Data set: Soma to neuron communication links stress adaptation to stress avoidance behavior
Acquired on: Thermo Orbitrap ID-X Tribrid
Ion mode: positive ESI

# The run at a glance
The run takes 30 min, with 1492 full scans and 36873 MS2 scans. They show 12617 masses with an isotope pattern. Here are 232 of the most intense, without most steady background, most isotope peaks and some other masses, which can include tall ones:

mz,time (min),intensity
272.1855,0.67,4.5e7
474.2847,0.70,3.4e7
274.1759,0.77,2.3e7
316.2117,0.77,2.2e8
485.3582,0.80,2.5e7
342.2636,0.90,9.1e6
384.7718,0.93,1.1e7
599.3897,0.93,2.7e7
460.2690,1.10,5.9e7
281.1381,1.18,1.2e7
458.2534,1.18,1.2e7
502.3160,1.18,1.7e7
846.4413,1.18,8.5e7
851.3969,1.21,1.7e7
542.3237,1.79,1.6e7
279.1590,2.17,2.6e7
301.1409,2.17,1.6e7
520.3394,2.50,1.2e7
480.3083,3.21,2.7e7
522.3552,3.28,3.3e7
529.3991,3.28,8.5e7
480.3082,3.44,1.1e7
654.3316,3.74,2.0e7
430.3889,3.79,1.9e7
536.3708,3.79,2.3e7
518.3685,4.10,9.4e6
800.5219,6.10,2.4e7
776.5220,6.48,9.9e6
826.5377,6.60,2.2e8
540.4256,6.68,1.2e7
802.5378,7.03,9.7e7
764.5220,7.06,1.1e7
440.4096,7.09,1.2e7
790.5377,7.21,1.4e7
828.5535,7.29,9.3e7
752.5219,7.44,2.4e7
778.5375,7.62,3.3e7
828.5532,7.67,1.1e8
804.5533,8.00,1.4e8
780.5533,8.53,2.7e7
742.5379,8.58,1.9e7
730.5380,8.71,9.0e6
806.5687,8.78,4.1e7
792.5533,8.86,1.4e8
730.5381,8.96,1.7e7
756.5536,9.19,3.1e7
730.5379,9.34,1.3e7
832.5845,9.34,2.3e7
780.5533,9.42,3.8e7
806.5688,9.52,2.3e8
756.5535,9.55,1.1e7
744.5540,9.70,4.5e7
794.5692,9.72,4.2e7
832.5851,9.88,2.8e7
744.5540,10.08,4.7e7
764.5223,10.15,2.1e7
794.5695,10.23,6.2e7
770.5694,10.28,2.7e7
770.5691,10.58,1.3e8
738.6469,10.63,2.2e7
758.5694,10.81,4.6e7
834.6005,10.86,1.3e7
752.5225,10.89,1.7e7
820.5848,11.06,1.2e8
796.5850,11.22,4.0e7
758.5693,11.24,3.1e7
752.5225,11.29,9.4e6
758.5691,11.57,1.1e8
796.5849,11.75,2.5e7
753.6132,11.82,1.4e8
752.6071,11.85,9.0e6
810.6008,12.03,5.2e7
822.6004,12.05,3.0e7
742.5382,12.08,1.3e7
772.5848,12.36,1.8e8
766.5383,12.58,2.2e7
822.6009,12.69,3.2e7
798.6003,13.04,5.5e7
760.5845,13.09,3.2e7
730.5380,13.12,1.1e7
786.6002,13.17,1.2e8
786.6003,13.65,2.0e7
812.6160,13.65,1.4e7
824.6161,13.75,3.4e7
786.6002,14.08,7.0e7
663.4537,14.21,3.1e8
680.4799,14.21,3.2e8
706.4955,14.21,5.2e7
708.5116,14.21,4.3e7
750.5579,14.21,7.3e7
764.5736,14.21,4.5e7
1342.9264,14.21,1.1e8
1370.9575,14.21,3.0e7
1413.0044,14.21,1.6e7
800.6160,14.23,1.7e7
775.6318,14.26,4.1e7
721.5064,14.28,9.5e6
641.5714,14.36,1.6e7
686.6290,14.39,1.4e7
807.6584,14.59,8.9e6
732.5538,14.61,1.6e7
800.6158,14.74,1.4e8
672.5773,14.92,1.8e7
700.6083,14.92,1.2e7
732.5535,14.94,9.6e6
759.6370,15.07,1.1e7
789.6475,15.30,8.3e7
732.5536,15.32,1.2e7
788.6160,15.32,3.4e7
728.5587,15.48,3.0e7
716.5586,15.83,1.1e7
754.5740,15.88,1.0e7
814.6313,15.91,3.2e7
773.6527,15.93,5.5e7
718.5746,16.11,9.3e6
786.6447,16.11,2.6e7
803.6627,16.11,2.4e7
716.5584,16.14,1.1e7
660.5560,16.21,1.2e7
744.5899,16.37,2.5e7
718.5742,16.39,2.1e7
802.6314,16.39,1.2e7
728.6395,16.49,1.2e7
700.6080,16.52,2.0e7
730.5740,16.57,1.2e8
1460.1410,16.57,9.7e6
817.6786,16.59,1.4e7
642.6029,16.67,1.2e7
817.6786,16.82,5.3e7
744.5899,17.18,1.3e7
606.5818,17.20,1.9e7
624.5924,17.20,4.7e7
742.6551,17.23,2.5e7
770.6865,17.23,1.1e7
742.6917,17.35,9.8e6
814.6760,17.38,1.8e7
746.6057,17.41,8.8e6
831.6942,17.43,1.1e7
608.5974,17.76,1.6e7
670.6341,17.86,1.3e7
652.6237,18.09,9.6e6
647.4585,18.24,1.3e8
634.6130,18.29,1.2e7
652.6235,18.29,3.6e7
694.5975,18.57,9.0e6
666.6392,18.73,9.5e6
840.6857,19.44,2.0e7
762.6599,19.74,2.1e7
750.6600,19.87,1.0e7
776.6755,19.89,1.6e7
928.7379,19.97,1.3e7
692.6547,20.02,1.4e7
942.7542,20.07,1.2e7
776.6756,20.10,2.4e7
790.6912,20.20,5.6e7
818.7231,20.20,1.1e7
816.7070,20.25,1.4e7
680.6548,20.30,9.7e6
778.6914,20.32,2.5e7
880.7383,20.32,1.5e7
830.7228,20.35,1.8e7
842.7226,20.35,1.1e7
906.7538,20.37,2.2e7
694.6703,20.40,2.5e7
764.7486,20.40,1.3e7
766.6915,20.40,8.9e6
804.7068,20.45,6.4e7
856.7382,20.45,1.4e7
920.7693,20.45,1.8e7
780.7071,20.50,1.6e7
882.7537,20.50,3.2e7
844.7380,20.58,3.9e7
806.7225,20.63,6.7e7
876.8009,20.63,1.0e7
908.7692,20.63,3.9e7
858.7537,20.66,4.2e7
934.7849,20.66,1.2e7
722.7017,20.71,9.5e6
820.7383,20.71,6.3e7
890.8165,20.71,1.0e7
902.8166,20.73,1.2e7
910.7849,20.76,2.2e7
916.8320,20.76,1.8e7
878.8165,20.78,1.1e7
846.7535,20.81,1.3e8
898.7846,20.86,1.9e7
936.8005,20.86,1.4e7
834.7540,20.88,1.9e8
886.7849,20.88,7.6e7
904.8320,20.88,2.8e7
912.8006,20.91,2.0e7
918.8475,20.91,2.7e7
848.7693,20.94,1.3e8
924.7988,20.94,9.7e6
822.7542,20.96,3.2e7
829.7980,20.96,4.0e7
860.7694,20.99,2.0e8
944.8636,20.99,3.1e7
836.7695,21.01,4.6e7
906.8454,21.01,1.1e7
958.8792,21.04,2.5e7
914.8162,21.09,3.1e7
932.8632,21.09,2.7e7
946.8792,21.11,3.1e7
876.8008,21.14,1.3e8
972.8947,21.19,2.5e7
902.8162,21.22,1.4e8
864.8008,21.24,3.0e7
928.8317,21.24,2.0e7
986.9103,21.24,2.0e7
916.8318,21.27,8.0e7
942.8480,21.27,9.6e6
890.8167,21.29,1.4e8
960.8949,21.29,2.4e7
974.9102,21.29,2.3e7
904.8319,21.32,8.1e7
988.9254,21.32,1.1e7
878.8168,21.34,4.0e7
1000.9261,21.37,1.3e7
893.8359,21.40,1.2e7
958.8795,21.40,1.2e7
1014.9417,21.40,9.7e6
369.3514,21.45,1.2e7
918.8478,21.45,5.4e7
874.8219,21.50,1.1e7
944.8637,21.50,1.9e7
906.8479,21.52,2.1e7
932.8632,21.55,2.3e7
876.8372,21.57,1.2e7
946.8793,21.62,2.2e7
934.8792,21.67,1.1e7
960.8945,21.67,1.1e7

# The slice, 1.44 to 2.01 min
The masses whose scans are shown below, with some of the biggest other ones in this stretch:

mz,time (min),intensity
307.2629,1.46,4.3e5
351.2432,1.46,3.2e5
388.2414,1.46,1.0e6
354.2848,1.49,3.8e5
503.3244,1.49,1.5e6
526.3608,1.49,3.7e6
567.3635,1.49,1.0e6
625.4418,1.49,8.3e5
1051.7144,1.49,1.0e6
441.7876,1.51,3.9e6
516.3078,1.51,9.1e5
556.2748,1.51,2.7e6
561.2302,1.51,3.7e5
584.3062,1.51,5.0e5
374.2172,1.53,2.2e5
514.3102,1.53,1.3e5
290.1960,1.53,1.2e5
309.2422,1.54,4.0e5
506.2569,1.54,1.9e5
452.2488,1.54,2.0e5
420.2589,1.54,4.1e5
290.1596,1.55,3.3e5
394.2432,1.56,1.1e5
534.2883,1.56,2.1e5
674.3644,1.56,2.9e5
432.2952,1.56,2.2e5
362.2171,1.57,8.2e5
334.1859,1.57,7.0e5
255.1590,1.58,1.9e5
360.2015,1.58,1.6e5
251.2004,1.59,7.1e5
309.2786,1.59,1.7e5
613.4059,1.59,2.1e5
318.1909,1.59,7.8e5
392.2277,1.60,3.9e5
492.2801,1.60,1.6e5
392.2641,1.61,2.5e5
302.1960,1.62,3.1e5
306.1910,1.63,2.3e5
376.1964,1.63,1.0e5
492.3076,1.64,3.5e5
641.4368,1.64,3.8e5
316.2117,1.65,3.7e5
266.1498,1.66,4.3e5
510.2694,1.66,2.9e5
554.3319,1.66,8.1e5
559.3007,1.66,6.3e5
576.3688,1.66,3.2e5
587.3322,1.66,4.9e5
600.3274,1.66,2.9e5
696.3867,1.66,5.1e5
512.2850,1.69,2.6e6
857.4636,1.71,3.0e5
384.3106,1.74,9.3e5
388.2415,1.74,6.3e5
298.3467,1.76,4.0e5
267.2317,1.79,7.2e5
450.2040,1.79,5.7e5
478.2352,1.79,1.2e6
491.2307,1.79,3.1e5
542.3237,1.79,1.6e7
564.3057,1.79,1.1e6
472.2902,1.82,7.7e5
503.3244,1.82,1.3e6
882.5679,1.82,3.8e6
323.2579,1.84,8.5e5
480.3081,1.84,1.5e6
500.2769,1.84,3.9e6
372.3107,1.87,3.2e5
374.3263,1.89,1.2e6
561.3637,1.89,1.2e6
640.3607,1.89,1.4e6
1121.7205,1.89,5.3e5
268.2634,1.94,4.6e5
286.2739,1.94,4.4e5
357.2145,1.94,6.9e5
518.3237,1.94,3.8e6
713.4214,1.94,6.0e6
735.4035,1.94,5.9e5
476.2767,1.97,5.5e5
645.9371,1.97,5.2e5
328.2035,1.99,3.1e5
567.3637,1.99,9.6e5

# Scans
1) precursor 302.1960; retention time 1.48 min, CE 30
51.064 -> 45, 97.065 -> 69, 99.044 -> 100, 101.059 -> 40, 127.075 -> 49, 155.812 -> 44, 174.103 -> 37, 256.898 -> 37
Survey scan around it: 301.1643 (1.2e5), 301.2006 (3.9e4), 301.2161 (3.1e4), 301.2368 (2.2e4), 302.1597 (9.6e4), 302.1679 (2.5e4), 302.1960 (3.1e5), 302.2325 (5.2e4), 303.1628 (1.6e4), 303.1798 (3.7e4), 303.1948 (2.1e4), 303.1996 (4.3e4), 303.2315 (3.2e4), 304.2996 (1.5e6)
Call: Tentative composition C15H28NO5+. (p = 0.73).
Assigned peaks:
m/z 174.103 C12H14O+•
m/z 127.075 C7H11O2+
m/z 101.059 C5H9O2+
m/z 99.044 C5H7O2+
m/z 97.065 C6H9O+

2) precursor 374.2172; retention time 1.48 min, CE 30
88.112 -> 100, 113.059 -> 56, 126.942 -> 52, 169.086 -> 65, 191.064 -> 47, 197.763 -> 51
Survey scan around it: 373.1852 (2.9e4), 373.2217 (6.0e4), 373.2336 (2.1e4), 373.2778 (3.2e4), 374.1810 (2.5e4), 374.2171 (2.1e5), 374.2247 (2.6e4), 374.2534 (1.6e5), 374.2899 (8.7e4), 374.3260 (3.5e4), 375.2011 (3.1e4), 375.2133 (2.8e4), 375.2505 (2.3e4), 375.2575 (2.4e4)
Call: Tentative composition C18H32NO7+. This scan alone may not settle the call. (p = 0.83) The spectrum may be mixed.
Assigned peaks:
m/z 169.086 C9H13O3+
m/z 113.059 C6H9O2+
m/z 88.112 C5H14N+

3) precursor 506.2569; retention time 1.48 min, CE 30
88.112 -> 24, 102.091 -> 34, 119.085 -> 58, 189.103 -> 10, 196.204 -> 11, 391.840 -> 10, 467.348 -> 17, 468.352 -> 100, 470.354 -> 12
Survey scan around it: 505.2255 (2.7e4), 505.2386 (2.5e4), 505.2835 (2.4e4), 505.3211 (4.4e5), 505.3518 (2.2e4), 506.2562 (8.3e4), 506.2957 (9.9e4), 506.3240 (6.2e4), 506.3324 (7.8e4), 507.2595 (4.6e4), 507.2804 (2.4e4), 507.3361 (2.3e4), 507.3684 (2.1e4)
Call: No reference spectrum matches. No formula scored well. By mass alone: 119.085 C9H11+, 102.091 C5H12NO+, 88.112 C5H14N+. The spectrum may be mixed.

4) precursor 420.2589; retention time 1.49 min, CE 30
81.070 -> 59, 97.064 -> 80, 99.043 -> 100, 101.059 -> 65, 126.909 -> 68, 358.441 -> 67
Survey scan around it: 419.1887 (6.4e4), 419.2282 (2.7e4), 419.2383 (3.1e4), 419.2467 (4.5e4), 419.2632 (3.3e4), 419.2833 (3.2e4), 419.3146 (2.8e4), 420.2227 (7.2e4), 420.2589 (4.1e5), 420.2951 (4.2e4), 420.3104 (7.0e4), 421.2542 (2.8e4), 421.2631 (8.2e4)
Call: Tentative composition C20H38NO8+. (p = 0.52).
Assigned peaks:
m/z 101.059 C5H9O2+
m/z 99.043 C5H7O2+
m/z 97.064 C6H9O+
m/z 81.070 C6H9+

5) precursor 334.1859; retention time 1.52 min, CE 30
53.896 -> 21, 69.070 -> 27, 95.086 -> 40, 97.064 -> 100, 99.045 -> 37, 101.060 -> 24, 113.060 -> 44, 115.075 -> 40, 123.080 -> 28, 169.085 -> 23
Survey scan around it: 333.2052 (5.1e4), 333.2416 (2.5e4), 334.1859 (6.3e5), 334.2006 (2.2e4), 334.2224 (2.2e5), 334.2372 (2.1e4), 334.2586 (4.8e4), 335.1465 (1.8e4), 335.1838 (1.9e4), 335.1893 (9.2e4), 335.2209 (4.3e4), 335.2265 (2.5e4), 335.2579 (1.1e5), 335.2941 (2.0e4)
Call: The ion is C15H28NO7+. This scan alone may not settle the call. (p = 0.95).
Assigned peaks:
m/z 169.085 C9H13O3+
m/z 123.080 C8H11O+
m/z 115.075 C6H11O2+
m/z 113.060 C6H9O2+
m/z 101.060 C5H9O2+
m/z 99.045 C5H7O2+
m/z 97.064 C6H9O+
m/z 95.086 C7H11+
m/z 69.070 C5H9+

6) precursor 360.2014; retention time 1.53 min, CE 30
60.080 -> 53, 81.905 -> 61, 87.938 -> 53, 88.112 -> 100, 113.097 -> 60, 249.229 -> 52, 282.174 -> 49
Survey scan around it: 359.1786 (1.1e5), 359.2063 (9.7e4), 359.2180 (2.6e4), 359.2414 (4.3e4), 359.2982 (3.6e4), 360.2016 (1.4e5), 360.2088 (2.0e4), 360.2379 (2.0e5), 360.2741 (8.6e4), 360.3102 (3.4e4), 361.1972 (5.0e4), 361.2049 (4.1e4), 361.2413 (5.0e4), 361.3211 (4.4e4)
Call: Tentative composition C17H30NO7+. This scan alone may not settle the call. Much of the strong signal is not assigned to this ion. The spectrum may be mixed.

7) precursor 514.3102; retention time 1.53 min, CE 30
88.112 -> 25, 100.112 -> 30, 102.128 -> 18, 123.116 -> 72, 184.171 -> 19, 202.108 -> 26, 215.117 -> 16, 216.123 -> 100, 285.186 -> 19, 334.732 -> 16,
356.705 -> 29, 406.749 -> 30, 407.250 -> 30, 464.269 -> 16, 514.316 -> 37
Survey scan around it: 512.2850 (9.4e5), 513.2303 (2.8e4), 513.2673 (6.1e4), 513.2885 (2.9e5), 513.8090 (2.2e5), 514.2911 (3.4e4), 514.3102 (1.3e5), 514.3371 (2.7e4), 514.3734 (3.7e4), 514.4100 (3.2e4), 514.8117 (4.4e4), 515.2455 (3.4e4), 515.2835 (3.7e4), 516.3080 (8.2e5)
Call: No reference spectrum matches. No formula scored well. By mass alone: 123.116 C9H15+, 100.112 C6H14N+, 88.112 C5H14N+. The spectrum may be mixed.

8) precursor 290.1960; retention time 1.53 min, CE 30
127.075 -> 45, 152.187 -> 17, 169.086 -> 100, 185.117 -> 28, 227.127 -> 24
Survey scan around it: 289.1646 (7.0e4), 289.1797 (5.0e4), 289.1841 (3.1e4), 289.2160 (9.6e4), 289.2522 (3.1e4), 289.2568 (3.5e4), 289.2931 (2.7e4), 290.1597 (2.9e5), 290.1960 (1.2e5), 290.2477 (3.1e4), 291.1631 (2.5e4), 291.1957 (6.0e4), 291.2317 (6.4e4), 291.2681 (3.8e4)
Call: Tentative composition C14H28NO5+. This scan alone may not settle the call. The spectrum may be mixed.

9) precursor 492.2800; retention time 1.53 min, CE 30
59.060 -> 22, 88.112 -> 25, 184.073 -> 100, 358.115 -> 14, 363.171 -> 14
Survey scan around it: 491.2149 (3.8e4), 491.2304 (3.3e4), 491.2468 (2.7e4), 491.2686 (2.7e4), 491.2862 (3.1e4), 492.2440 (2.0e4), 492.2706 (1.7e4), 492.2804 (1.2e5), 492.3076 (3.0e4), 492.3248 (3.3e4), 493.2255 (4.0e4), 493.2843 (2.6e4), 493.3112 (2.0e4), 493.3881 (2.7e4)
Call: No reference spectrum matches. No formula scored well. By mass alone: 88.112 C5H14N+, 59.060 C2H7N2+.

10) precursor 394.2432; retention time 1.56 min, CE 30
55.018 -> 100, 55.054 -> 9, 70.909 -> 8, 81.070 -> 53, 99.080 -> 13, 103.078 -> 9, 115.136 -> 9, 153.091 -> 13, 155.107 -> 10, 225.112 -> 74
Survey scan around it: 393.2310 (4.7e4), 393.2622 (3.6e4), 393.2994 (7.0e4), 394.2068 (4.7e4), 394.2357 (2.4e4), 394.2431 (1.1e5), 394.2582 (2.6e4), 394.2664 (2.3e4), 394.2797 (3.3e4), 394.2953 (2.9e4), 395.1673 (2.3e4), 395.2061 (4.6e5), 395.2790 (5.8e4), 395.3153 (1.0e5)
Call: Tentative composition C18H36NO8+. Another ion of the same compound would help confirm this. (p = 0.57) The spectrum may be mixed.
Assigned peaks:
m/z 155.107 C9H15O2+
m/z 153.091 C9H13O2+
m/z 99.080 C6H11O+
m/z 81.070 C6H9+
m/z 55.054 C4H7+
m/z 55.018 C3H3O+

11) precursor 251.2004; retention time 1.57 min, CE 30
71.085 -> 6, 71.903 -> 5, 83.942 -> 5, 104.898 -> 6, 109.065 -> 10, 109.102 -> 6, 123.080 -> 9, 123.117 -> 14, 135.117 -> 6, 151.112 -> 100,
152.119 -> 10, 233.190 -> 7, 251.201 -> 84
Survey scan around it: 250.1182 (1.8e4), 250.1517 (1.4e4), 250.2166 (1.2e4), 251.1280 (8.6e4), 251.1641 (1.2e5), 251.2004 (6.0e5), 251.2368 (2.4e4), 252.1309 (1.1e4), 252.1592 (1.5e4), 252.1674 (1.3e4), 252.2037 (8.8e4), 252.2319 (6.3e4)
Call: The ion is C16H27O2+. (p = 0.99).
Assigned peaks:
m/z 251.201 C16H27O2+ (precursor)
m/z 233.190 C16H25O+ (loss of H2O)
m/z 151.112 C10H15O+
m/z 135.117 C10H15+
m/z 123.117 C9H15+
m/z 123.080 C8H11O+
m/z 109.102 C8H13+
m/z 109.065 C7H9O+
m/z 71.085 C5H11+

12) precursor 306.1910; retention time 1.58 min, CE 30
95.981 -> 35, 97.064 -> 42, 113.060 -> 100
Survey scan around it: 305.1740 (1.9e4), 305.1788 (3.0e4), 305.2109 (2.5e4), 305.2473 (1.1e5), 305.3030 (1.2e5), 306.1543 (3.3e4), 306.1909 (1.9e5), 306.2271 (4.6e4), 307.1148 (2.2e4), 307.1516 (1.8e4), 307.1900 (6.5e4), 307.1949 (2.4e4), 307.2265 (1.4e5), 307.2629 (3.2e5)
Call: Tentative composition C14H28NO6+. (p = 0.90).
Assigned peaks:
m/z 113.060 C6H9O2+
m/z 97.064 C6H9O+

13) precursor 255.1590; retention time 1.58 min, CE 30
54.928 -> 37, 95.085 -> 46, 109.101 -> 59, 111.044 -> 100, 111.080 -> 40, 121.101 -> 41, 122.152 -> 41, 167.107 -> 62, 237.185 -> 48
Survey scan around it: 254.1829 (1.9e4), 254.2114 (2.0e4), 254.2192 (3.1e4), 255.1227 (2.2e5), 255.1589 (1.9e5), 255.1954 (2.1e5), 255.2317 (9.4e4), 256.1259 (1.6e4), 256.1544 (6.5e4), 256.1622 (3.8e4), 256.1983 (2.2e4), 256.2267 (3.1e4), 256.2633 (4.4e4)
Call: Tentative composition C14H23O4+. (p = 0.64) The spectrum may be mixed.
Assigned peaks:
m/z 167.107 C10H15O2+ (loss of C4H8O2)
m/z 121.101 C9H13+
m/z 111.080 C7H11O+
m/z 111.044 C6H7O2+
m/z 109.101 C8H13+
m/z 95.085 C7H11+

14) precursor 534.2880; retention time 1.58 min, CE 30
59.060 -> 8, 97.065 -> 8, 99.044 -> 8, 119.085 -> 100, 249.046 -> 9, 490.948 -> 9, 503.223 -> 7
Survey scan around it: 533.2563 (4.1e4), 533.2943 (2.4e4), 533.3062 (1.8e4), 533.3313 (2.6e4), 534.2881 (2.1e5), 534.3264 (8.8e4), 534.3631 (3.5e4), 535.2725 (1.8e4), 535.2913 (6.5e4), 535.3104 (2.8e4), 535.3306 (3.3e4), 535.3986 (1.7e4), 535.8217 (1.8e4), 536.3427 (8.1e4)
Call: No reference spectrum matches. Tentative formulas, best first: C32H41ClN3O2+, score 0.23. By mass alone: 119.085 C9H11+, 99.044 C5H7O2+, 97.065 C6H9O+, 59.060 C2H7N2+.

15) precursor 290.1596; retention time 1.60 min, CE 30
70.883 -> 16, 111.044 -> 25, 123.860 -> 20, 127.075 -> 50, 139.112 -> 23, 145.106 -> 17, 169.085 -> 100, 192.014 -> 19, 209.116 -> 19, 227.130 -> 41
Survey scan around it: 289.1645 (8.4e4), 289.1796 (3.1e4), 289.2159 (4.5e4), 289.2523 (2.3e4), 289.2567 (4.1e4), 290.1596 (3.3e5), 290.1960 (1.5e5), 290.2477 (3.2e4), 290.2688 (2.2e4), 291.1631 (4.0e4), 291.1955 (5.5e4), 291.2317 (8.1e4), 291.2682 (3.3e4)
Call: Tentative composition C13H24NO6+. (p = 0.52).
Ranked candidates for C13H23NO6 [M+H]+:
diethyl 2-[(2S)-4-methyl-1-nitropentan-2-yl]propanedioate, CCOC(=O)C(C(=O)OCC)C(CC(C)C)C[N+](=O)[O-] 11%
other 89%
Assigned peaks:
m/z 209.116 C12H17O3+
m/z 169.085 C9H13O3+
m/z 139.112 C9H15O+
m/z 127.075 C7H11O2+
m/z 111.044 C6H7O2+

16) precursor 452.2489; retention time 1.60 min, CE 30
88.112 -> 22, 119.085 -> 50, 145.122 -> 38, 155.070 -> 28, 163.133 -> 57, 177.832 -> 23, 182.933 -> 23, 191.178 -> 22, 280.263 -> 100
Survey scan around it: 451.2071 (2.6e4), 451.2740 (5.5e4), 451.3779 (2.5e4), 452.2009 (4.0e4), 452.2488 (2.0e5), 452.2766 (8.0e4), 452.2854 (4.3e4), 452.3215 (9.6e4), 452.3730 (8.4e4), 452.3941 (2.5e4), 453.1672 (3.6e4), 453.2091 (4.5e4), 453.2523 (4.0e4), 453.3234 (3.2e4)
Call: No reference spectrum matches. Tentative formulas, best first: C20H38NO10+, score 0.94. Assuming C20H38NO10+: fragment formulas: 191.178 C14H23+, 163.133 C8H19O3+, 155.070 C8H11O3+, 145.122 C8H17O2+, 119.085 C9H11+. The spectrum may be mixed.

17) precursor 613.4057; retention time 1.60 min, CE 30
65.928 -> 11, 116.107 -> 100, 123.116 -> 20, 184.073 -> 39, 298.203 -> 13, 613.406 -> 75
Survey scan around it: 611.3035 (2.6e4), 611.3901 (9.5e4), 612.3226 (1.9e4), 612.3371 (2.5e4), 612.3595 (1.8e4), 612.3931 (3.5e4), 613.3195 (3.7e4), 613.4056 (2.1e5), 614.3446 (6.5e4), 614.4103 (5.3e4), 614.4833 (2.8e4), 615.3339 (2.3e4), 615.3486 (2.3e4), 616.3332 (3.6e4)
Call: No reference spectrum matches. No formula scored well. By mass alone: 123.116 C9H15+, 116.107 C6H14NO+.

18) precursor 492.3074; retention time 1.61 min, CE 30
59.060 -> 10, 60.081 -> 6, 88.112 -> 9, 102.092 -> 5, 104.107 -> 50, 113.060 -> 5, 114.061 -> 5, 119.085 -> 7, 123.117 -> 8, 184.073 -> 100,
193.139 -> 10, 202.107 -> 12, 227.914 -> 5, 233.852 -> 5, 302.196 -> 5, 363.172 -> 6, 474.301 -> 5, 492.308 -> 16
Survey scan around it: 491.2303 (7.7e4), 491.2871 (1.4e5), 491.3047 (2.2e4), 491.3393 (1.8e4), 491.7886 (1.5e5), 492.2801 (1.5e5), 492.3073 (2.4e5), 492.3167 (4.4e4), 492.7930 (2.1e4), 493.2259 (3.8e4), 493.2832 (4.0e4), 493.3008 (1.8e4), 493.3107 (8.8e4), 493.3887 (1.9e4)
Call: A weak lead: LPC 16:2, C24H46NO7P, [M+H]+. (p = 0.57) The spectrum may be mixed.
Assigned peaks:
m/z 492.308 C24H47NO7P+ (precursor)
m/z 202.107 C9H16NO4+
m/z 184.073 C5H15NO4P+
m/z 123.117 C9H15+
m/z 119.085 C9H11+
m/z 113.060 C6H9O2+
m/z 104.107 C5H14NO+
m/z 102.092 C5H12NO+
m/z 88.112 C5H14N+
m/z 60.081 C3H10N+

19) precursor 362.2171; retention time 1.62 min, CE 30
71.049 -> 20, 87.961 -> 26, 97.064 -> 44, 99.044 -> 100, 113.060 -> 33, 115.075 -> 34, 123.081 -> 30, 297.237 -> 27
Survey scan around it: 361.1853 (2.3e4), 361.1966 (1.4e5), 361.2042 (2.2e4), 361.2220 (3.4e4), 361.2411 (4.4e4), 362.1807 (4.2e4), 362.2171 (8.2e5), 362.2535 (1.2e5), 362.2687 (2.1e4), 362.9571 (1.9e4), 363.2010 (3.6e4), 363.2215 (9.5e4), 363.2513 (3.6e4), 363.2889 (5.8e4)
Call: The ion is C17H32NO7+. (p = 0.97).
Ranked candidates for C17H28O7 [M+NH4]+:
[6-oxo-6-(2-prop-2-enoyloxyethoxy)hexyl] 6-hydroxyhexanoate, C=CC(=O)OCCOC(=O)CCCCCOC(=O)CCCCCO 11%
C=CC(=O)OCCCOC(C1COC(C)(C)O1)C1COC(C)(C)O1 4%
other 85%
Assigned peaks:
m/z 123.081 C8H11O+
m/z 115.075 C6H11O2+
m/z 113.060 C6H9O2+
m/z 99.044 C5H7O2+
m/z 97.064 C6H9O+
m/z 71.049 C4H7O+

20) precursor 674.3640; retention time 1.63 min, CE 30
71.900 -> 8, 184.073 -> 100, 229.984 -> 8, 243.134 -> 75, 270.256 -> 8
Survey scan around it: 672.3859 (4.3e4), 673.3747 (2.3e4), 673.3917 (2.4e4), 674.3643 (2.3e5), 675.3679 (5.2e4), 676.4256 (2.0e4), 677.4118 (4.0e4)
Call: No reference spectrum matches. Tentative formulas, best first: C35H52N3O10+, score 0.10.

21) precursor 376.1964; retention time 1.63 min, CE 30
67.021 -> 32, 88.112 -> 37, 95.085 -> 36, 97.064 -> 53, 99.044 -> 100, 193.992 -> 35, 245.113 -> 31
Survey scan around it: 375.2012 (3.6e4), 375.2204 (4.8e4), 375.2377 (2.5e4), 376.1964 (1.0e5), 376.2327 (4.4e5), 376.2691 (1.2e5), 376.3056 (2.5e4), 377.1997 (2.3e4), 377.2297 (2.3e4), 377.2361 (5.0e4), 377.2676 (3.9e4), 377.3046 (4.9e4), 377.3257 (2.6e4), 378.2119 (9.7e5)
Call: Tentative composition C17H30NO8+. This scan alone may not settle the call. (p = 0.84) The spectrum may be mixed.
Assigned peaks:
m/z 193.992 C4H4NO8+
m/z 99.044 C5H7O2+
m/z 97.064 C6H9O+
m/z 95.085 C7H11+

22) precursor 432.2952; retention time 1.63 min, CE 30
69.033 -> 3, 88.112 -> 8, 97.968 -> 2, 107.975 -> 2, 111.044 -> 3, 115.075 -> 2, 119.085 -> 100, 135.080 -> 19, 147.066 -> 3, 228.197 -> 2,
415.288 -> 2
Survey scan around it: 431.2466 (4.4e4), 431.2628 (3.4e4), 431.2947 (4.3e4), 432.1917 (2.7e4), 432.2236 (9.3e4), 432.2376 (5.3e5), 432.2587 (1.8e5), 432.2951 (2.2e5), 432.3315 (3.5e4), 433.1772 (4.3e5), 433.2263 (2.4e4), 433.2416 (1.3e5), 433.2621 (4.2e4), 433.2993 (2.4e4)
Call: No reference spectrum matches. Tentative formulas, best first: C22H42NO7+, score 0.92. Assuming C22H42NO7+: peaks explained: 135.080 C9H11O+, 119.085 C9H11+, 88.112 C5H14N+. The spectrum may be mixed.

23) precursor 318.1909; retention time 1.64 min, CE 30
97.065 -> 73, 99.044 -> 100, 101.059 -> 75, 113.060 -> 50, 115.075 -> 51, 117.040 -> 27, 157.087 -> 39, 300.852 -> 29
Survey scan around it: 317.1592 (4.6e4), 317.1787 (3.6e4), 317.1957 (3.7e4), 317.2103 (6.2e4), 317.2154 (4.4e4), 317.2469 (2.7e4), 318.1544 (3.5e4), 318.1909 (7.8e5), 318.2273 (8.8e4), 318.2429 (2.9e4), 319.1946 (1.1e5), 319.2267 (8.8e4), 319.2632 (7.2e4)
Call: C15H28NO6+; most likely C15H24O6 as [M+NH4]+. No structure assigned. (p = 0.89).
Assigned peaks:
m/z 115.075 C6H11O2+
m/z 113.060 C6H9O2+
m/z 101.059 C5H9O2+
m/z 99.044 C5H7O2+
m/z 97.065 C6H9O+

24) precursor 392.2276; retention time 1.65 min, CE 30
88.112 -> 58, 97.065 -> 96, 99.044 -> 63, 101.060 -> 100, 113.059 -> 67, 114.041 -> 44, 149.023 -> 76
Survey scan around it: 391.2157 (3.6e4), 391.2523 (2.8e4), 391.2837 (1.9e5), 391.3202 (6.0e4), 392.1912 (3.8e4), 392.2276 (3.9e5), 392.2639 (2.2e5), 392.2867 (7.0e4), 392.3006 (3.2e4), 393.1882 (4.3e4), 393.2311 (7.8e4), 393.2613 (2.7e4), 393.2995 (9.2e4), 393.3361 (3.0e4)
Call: Tentative composition C18H34NO8+. This scan alone may not settle the call. (p = 0.73) The spectrum may be mixed.
Assigned peaks:
m/z 149.023 C8H5O3+
m/z 113.059 C6H9O2+
m/z 101.060 C5H9O2+
m/z 99.044 C5H7O2+
m/z 97.065 C6H9O+
m/z 88.112 C5H14N+

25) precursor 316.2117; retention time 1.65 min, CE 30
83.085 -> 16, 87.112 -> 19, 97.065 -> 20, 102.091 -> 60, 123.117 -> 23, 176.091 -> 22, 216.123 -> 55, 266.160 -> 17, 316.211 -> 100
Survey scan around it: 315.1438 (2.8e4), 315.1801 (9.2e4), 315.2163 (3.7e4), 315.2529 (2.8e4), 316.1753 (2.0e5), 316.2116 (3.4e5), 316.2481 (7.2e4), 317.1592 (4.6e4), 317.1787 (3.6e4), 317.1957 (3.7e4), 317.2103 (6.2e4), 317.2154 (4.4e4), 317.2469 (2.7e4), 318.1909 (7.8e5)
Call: Tentatively COC(=O)CCC(=O)OCCN1C(C)(C)CC(O)CC1(C)C (C16H29NO5, [M+H]+). (p = 0.57).
Ranked candidates for C16H29NO5 [M+H]+:
COC(=O)CCC(=O)OCCN1C(C)(C)CC(O)CC1(C)C 57%
C=C(CC(=O)OC)OOCCN1C(C)(C)CC(O)CC1(C)C 7%
COC(=O)CCC(=O)OCCN1C(C)(C)CCC(O)C1(C)C 5%
other 31%
Assigned peaks:
m/z 316.211 C16H30NO5+ (precursor)
m/z 216.123 C10H18NO4+
m/z 176.091 C7H14NO4+
m/z 123.117 C9H15+
m/z 102.091 C5H12NO+
m/z 97.065 C6H9O+
m/z 83.085 C6H11+

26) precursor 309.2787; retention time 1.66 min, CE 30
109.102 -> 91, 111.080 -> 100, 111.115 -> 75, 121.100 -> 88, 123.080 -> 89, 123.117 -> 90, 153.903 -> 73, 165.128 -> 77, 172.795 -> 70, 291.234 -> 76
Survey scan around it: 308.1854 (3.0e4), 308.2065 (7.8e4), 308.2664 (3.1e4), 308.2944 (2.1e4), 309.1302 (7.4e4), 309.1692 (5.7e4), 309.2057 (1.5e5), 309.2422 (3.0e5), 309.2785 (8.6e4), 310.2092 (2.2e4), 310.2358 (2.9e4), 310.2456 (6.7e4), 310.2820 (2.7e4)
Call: The ion is C20H37O2+. (p = 0.94).
Assigned peaks:
m/z 123.117 C9H15+
m/z 123.080 C8H11O+
m/z 121.100 C9H13+
m/z 111.080 C7H11O+
m/z 109.102 C8H13+

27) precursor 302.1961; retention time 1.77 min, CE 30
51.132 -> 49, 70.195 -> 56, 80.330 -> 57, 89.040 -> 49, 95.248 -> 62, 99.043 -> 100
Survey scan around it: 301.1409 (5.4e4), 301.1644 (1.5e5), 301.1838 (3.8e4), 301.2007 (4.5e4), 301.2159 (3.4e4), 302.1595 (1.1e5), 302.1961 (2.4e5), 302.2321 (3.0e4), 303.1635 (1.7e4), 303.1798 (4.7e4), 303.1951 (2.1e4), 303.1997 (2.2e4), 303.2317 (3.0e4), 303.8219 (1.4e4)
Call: The ion is C15H28NO5+. This scan alone may not settle the call. Much of the strong signal is not assigned to this ion.

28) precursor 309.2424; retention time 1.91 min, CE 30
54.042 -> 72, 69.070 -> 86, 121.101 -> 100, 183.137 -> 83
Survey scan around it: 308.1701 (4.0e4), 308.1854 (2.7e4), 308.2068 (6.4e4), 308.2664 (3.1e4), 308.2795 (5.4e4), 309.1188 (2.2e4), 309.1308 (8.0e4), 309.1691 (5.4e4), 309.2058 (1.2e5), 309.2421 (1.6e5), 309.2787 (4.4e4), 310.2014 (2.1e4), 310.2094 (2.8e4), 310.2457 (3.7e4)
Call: The ion is C19H33O3+. (p = 0.93).
Ranked candidates for C19H32O3 [M+H]+:
3-[(E)-dodec-10-enoyl]-4,6-dimethyloxan-2-one, CC=CCCCCCCCCC(=O)C1C(=O)OC(C)CC1C 13%
CCC(C)CC(C)CC(C)C=C(C)C1=C(C)C(=O)C(C)(O)O1 5%
other 82%
Assigned peaks:
m/z 183.137 C11H19O2+
m/z 121.101 C9H13+
m/z 69.070 C5H9+

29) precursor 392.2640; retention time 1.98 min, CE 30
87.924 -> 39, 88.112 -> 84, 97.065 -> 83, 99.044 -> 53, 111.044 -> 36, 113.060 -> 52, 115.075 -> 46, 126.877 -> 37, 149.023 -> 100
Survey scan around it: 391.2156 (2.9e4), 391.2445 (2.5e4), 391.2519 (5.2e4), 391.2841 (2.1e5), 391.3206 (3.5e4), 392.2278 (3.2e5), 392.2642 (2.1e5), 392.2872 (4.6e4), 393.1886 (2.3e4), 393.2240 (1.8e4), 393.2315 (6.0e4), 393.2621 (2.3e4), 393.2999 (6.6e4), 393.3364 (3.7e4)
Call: Tentative composition C19H38NO7+. This scan alone may not settle the call. (p = 0.83) The spectrum may be mixed.
Assigned peaks:
m/z 149.023 C8H5O3+
m/z 115.075 C6H11O2+
m/z 113.060 C6H9O2+
m/z 111.044 C6H7O2+
m/z 99.044 C5H7O2+
m/z 97.065 C6H9O+
m/z 88.112 C5H14N+

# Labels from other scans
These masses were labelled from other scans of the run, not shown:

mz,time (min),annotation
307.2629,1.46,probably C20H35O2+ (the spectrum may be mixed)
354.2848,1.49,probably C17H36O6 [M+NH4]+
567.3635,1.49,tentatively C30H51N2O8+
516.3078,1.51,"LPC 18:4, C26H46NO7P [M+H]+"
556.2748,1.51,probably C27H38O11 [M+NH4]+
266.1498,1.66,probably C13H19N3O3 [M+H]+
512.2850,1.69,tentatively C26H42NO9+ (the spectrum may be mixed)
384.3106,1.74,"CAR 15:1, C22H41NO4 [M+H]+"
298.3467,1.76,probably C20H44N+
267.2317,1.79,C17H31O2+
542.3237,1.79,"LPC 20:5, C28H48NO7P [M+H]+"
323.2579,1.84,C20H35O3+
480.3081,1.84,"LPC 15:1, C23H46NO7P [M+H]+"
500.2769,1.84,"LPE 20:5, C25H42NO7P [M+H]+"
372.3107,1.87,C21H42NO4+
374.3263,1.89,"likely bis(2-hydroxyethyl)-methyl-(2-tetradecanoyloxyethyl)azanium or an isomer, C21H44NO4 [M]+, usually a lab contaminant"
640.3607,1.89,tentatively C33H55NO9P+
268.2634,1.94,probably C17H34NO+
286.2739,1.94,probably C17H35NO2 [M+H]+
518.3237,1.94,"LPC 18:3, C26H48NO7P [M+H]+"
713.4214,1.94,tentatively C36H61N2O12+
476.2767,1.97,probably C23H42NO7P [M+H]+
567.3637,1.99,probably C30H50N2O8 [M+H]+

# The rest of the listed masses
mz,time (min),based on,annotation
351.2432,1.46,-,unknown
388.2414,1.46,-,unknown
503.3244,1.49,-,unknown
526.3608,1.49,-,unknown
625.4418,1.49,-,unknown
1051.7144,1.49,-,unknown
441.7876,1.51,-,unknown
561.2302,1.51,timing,probably [M+Na]+ of the molecule that gives 556.2748 (C27H38O11)
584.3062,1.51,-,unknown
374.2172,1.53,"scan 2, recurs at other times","tentatively C18H32NO7+ (the spectrum may be mixed) (perhaps background, or a peak's tail)"
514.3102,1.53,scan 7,unknown
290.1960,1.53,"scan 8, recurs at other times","tentatively C14H28NO5+ (the spectrum may be mixed) (perhaps background, or a peak's tail)"
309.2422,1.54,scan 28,C19H33O3+
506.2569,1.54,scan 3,unknown
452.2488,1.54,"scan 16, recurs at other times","unknown (perhaps background, or a peak's tail)"
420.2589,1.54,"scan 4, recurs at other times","tentatively C20H38NO8+ (perhaps background, or a peak's tail)"
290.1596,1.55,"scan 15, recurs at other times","tentatively C13H24NO6+ (perhaps background, or a peak's tail)"
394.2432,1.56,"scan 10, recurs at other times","tentatively C18H36NO8+ (the spectrum may be mixed) (perhaps background, or a peak's tail)"
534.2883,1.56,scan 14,unknown
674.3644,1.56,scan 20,unknown
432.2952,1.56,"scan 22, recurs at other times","unknown (perhaps background, or a peak's tail)"
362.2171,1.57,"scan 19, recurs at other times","C17H32NO7+ (perhaps background, or a peak's tail)"
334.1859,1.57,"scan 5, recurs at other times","probably C15H28NO7+ (perhaps background, or a peak's tail)"
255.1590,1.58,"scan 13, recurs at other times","tentatively C14H23O4+ (the spectrum may be mixed) (perhaps background, or a peak's tail)"
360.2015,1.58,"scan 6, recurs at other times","tentatively C17H30NO7+ (the spectrum may be mixed) (perhaps background, or a peak's tail)"
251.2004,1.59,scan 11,C16H27O2+
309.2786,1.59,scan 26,C20H37O2+
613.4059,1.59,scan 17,unknown
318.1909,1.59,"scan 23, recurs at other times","probably C15H24O6 [M+NH4]+ (perhaps background, or a peak's tail)"
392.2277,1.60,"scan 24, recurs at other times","tentatively C18H34NO8+ (the spectrum may be mixed) (perhaps background, or a peak's tail)"
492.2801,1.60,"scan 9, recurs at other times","unknown (perhaps background, or a peak's tail)"
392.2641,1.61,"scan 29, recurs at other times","tentatively C19H38NO7+ (the spectrum may be mixed) (perhaps background, or a peak's tail)"
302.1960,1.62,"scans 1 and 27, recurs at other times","tentatively C15H28NO5+ (perhaps background, or a peak's tail)"
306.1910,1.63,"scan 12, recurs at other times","tentatively C14H28NO6+ (perhaps background, or a peak's tail)"
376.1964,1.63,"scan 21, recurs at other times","tentatively C17H30NO8+ (the spectrum may be mixed) (perhaps background, or a peak's tail)"
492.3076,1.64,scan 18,"tentatively LPC 16:2, C24H46NO7P [M+H]+ (the spectrum may be mixed)"
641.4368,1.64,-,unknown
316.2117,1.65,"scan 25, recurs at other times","tentatively COC(=O)CCC(=O)OCCN1C(C)(C)CC(O)CC1(C)C, C16H29NO5 [M+H]+, usually a lab contaminant (perhaps background, or a peak's tail)"
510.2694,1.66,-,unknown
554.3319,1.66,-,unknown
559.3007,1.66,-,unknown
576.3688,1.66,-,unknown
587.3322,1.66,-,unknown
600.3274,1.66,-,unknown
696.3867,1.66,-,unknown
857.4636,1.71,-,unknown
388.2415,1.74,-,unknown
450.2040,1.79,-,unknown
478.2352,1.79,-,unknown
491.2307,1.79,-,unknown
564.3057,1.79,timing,probably [M+Na]+ of the molecule that gives 542.3237 (LPC 20:5)
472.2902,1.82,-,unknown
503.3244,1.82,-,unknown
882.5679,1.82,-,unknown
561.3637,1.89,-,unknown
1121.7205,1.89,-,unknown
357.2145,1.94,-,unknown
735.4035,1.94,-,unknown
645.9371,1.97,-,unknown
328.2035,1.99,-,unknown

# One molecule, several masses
- At 1.51 min, 2 masses probably come from one molecule, C27H38O11: 556.2748 [M+NH4]+ and 561.2302 [M+Na]+.
- At 1.79 min, 2 masses probably come from one molecule, LPC 20:5 (C28H48NO7P): 542.3237 [M+H]+ and 564.3057 [M+Na]+.